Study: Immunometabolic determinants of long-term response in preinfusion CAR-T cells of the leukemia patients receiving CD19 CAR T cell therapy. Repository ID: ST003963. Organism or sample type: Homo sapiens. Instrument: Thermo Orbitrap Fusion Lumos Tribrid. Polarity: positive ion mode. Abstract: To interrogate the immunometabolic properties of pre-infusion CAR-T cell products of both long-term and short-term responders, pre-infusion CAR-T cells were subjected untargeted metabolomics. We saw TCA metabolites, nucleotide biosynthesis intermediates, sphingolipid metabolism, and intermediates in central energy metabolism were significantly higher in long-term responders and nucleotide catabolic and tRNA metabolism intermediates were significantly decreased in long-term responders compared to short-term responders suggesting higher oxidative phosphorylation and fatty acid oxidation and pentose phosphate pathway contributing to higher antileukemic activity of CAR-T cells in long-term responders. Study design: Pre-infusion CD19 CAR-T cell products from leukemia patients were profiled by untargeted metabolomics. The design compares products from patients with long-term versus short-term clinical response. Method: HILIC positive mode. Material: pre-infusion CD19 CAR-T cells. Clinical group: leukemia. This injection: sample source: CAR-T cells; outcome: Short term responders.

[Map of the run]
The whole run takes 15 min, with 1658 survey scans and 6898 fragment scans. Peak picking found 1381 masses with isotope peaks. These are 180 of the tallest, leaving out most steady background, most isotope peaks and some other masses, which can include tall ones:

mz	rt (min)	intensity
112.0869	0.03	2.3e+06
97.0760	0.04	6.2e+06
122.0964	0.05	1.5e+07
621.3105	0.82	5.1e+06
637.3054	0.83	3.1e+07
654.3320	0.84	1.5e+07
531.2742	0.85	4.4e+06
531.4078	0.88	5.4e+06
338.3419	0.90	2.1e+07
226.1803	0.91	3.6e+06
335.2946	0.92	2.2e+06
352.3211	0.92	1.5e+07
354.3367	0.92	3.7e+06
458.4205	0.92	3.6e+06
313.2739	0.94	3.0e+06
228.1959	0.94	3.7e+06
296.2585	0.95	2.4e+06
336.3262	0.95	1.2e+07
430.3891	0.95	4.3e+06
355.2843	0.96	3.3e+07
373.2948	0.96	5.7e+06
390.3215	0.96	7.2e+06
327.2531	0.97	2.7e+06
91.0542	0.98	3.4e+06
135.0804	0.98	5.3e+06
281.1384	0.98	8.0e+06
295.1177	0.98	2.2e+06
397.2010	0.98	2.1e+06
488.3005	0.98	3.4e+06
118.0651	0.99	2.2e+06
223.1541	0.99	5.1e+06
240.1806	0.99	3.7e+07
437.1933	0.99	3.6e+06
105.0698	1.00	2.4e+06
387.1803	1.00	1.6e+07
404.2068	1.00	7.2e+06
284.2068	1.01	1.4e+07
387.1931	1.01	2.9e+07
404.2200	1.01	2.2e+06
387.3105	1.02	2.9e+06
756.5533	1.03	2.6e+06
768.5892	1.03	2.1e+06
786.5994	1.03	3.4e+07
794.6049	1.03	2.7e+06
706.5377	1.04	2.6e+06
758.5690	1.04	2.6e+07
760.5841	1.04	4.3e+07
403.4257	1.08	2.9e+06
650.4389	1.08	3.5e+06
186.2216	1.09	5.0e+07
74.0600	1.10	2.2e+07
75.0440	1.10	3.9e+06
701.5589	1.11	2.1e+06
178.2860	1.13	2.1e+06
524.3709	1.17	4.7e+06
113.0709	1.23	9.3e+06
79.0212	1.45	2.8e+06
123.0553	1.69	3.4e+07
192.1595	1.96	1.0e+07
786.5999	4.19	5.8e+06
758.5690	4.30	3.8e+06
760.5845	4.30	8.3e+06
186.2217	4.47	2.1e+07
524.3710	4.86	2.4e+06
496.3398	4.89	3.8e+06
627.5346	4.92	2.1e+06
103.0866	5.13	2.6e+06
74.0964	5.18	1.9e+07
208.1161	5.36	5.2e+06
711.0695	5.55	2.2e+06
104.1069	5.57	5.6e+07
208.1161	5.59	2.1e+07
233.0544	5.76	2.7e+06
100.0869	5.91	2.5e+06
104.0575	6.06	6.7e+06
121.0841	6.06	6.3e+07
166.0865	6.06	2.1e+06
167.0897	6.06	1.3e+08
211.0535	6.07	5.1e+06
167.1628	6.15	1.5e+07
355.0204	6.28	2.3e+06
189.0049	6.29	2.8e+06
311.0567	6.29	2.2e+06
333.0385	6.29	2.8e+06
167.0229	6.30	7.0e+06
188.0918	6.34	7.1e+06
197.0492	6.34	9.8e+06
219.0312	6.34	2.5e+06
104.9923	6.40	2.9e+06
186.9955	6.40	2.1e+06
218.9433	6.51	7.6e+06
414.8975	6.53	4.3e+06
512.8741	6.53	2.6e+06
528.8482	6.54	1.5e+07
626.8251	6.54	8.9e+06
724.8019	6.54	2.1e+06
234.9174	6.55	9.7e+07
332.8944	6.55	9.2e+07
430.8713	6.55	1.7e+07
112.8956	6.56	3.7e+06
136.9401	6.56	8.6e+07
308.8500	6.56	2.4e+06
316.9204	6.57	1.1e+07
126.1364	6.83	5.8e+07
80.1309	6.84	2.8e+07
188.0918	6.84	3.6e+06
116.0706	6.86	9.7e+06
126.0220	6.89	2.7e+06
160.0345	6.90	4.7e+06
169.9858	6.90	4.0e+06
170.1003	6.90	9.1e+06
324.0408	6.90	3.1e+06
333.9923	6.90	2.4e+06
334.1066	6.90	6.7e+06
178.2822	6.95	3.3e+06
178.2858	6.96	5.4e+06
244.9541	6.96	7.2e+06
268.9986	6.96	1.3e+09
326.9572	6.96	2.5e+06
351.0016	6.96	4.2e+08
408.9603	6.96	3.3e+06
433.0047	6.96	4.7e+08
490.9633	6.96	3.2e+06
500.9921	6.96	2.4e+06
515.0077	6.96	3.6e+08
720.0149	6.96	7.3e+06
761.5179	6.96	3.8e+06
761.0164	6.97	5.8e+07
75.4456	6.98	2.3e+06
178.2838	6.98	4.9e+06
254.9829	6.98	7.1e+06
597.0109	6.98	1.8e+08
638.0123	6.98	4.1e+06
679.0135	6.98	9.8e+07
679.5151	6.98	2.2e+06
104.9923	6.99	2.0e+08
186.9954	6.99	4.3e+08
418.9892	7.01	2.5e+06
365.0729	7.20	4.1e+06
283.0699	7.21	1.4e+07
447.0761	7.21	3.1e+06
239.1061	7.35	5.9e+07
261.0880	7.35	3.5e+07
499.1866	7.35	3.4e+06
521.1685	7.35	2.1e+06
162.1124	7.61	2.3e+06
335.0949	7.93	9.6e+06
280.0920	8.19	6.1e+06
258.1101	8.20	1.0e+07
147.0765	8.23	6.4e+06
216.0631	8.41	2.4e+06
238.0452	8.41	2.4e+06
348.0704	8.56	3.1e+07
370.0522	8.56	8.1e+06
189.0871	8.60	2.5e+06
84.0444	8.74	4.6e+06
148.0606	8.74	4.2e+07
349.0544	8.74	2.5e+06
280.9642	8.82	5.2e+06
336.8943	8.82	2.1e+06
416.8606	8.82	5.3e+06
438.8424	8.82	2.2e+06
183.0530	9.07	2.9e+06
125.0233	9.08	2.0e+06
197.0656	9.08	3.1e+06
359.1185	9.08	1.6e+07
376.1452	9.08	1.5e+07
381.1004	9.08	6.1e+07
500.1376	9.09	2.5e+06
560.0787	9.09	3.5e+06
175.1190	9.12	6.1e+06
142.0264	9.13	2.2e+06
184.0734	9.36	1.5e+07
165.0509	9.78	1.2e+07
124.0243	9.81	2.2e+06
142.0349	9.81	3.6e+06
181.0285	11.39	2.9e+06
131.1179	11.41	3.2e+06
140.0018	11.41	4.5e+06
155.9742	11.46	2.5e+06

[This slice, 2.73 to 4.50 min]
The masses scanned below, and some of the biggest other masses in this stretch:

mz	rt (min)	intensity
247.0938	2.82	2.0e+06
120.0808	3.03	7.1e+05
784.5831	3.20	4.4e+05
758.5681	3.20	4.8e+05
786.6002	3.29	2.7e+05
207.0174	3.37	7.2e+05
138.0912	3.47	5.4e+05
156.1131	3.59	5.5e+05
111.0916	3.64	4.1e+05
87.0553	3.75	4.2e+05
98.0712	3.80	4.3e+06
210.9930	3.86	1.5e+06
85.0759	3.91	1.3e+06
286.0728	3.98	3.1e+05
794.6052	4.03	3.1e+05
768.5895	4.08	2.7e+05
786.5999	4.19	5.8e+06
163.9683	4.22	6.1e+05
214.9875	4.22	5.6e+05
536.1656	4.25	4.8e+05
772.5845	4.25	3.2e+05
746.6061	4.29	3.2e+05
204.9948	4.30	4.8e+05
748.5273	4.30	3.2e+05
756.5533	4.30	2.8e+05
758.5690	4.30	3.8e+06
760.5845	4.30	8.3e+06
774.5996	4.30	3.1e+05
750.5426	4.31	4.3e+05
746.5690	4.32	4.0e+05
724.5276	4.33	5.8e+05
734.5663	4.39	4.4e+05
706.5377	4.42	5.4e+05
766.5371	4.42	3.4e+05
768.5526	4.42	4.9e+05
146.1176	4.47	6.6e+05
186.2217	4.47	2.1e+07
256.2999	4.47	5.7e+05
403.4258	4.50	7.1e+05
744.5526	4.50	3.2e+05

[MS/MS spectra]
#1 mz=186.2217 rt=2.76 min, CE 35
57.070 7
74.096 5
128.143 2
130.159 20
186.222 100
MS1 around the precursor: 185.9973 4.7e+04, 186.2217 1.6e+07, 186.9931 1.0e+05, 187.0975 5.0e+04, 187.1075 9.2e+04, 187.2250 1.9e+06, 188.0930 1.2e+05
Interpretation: The ion is C12H28N+. Class: Organonitrogen compounds.
Peak formulas, by exact mass: 186.222 precursor; 130.159 C8H20N+; 128.143 C8H18N+; 74.096 C4H12N+; 57.070 C4H9+

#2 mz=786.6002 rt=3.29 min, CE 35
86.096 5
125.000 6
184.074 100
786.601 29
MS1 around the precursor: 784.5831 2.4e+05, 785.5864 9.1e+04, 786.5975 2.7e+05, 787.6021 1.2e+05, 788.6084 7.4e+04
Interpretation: [M+H]+ of PC 36:2, C44H84NO8P (rule-based lipid annotation). Only the total of carbons and double bonds is known.
Peak formulas, by exact mass: 786.601 precursor; 184.074 C5H15NO4P+; 125.000 C2H6O4P+; 86.096 C5H12N+

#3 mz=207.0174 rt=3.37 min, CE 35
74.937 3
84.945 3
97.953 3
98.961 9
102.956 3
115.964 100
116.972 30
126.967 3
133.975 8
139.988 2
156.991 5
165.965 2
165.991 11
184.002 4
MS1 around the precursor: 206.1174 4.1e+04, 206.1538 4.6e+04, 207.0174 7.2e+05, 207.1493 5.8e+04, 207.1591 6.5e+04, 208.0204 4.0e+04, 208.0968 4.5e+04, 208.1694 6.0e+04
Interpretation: Likely inorganic or metal-containing ion.

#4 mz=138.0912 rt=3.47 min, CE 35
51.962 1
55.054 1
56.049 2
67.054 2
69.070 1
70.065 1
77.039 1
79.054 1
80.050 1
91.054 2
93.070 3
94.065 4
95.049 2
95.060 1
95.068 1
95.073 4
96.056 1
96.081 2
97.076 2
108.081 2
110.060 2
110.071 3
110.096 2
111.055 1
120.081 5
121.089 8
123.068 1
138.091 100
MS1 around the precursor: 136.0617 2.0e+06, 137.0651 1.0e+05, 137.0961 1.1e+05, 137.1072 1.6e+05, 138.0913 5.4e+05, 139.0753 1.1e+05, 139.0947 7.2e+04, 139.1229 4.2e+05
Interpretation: The ion is C8H12NO+.
Peak formulas, by exact mass: 138.091 precursor; 123.068 C7H9NO+•; 121.089 C8H11N+•; 120.081 C8H10N+; 110.096 C7H12N+; 110.060 C6H8NO+; 108.081 C7H10N+; 96.081 C6H10N+; 95.049 C6H7O+; 94.065 C6H8N+; 93.070 C7H9+; 91.054 C7H7+; 80.050 C5H6N+; 79.054 C6H7+; 77.039 C6H5+; 70.065 C4H8N+; 69.070 C5H9+; 67.054 C5H7+; 56.049 C3H6N+; 55.054 C4H7+

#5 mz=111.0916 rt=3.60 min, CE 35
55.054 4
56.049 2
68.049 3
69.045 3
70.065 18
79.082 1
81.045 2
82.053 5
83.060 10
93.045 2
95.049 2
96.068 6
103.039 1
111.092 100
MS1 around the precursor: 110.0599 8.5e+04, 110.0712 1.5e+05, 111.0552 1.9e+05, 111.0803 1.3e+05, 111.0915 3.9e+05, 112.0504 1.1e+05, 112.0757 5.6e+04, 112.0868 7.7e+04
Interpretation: The ion is C6H11N2+.
Peak formulas, by exact mass: 111.092 precursor; 83.060 C4H7N2+; 81.045 C4H5N2+; 70.065 C4H8N+; 69.045 C3H5N2+; 68.049 C4H6N+; 56.049 C3H6N+; 55.054 C4H7+

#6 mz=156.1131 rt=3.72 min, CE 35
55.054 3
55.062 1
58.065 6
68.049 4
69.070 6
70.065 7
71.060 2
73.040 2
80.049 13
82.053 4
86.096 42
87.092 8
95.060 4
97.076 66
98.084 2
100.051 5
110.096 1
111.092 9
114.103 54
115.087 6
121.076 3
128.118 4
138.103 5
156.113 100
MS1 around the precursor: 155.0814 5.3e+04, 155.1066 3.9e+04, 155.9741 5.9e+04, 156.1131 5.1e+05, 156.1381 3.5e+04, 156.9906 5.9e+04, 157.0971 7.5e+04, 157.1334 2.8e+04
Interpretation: The ion is C7H14N3O+.
Peak formulas, by exact mass: 156.113 precursor; 138.103 C7H12N3+; 128.118 C6H14N3+; 121.076 C7H9N2+; 115.087 C5H11N2O+; 114.103 C5H12N3+; 111.092 C6H11N2+; 100.051 C3H6N3O+; 97.076 C5H9N2+; 95.060 C5H7N2+; 87.092 C4H11N2+; 86.096 C5H12N+; 80.049 C5H6N+; 70.065 C4H8N+; 69.070 C5H9+; 68.049 C4H6N+; 58.065 C3H8N+; 55.054 C4H7+

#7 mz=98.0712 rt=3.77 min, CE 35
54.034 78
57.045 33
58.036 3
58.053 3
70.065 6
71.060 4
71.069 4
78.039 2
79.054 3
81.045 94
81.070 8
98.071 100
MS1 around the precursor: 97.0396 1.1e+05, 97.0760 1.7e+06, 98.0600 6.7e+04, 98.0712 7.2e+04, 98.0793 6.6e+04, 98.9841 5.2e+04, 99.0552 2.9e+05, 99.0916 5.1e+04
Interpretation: Precursor loses NH3 to 81.045. Ranked ion formulas (unconfirmed): C4H8N3+ 0.97. If right, neutral C4H7N3, [M+H]+. Assuming C4H8N3+: fragment formulas: 81.045 C4H5N2+, 71.060 C3H7N2+, 57.045 C2H5N2+, 54.034 C3H4N+. The spectrum may be mixed.

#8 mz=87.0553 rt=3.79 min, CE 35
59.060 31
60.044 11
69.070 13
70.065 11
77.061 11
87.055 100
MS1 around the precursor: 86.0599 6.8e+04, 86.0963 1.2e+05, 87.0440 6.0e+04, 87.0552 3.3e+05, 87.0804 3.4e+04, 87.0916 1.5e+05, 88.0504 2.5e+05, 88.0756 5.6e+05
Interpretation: The ion is C3H7N2O+. Class: Carboxylic acids and derivatives.
Chance of each structure for C3H6N2O [M+H]+: 3-(methylamino)aziridin-2-one, CNC1NC1=O (0.12); 1-amino-3-methylaziridin-2-one, CC1C(=O)N1N (0.07); other (0.81)
Peak formulas, by exact mass: 87.055 precursor; 60.044 C2H6NO+; 59.060 C2H7N2+

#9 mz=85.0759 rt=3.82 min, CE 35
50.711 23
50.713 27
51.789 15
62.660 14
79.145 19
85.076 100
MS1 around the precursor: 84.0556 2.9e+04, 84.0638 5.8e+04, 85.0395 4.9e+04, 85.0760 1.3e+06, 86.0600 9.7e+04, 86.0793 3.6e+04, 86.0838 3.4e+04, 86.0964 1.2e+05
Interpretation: The ion is C4H9N2+. This scan alone may not settle the call.

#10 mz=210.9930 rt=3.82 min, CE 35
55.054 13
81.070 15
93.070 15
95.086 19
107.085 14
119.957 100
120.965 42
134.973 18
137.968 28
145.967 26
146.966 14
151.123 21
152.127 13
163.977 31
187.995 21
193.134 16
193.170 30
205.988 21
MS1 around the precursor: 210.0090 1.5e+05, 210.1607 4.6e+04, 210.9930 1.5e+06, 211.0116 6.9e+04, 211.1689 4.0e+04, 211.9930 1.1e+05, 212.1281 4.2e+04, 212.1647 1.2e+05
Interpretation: Likely inorganic or metal-containing ion.

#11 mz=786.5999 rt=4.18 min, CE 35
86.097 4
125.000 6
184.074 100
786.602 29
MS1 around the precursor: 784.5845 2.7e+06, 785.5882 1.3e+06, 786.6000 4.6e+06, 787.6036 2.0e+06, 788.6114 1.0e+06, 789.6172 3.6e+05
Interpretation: The ion is C44H85NO8P+. Class: Glycerophospholipids.
Peak formulas, by exact mass: 786.602 precursor; 184.074 C5H15NO4P+; 125.000 C2H6O4P+; 86.097 C5H12N+

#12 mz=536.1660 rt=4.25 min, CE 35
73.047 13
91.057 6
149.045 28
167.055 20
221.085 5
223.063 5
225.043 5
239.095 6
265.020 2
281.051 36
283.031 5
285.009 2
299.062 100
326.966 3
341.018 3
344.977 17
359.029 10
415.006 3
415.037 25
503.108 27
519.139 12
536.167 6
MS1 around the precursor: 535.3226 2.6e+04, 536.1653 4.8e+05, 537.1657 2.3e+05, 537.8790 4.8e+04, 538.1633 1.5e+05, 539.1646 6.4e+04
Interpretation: Precursor loses NH3 to 519.139. By mass alone: 149.045 C5H9O5+.

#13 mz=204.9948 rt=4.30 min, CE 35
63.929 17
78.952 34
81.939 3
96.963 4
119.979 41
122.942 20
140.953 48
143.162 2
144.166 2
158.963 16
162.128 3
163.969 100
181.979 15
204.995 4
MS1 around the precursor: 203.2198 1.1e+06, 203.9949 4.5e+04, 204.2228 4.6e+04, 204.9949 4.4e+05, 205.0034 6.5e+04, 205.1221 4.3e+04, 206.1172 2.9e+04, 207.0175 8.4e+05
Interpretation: Likely inorganic or metal-containing ion.

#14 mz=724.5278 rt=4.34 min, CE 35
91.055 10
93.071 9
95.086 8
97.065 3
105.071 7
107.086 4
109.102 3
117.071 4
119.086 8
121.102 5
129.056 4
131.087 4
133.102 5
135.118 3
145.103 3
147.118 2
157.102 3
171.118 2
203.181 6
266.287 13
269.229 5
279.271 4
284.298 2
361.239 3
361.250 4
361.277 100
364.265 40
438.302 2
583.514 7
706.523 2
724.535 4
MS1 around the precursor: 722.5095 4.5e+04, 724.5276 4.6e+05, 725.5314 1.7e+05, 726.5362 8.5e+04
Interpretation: Ion C41H75NO7P+, likely [M+H]+ of C41H74NO7P; structure open. Class: Glycerophospholipids.
Peak formulas, by exact mass: 724.535 precursor; 361.277 C26H35N+•; 133.102 C10H13+; 129.056 C6H9O3+; 121.102 C9H13+; 119.086 C9H11+; 107.086 C8H11+; 105.071 C8H9+; 95.086 C7H11+; 93.071 C7H9+; 91.055 C7H7+

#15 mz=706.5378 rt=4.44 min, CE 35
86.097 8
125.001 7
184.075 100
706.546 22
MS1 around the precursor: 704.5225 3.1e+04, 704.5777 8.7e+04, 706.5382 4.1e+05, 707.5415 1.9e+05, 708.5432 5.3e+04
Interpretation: Ion C38H77NO8P+, likely [M+H]+ of C38H76NO8P; structure open. Class: Glycerophospholipids.
Peak formulas, by exact mass: 706.546 precursor; 184.075 C12H10NO+; 86.097 C5H12N+

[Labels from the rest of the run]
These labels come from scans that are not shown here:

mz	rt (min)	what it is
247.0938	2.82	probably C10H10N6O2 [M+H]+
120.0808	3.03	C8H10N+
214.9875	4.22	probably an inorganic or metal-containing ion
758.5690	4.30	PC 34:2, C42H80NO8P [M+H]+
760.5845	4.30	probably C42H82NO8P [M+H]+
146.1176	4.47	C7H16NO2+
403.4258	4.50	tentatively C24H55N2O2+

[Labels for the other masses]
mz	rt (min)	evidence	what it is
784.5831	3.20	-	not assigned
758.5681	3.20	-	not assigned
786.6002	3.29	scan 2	PC 36:2, C44H84NO8P [M+H]+
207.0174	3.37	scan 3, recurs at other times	probably an inorganic or metal-containing ion (perhaps background, or a peak's tail)
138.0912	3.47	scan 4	C8H12NO+
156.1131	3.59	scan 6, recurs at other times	C7H14N3O+ (perhaps background, or a peak's tail)
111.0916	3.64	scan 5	C6H11N2+
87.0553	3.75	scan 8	C3H7N2O+
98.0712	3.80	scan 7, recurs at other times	not assigned (perhaps background, or a peak's tail)
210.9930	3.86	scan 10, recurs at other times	probably an inorganic or metal-containing ion (perhaps background, or a peak's tail)
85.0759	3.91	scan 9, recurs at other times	probably C4H9N2+ (perhaps background, or a peak's tail)
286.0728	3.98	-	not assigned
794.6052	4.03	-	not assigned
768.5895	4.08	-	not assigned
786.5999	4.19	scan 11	C44H85NO8P+
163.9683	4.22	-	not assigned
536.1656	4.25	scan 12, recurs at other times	not assigned (perhaps background, or a peak's tail)
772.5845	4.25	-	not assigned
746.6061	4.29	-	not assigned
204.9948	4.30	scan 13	probably an inorganic or metal-containing ion
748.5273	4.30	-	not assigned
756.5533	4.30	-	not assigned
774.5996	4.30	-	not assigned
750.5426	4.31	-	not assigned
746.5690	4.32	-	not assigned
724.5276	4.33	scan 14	probably C41H74NO7P [M+H]+
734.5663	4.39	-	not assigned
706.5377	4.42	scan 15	probably C38H76NO8P [M+H]+
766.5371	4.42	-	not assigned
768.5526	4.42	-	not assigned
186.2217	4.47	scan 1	C12H28N+
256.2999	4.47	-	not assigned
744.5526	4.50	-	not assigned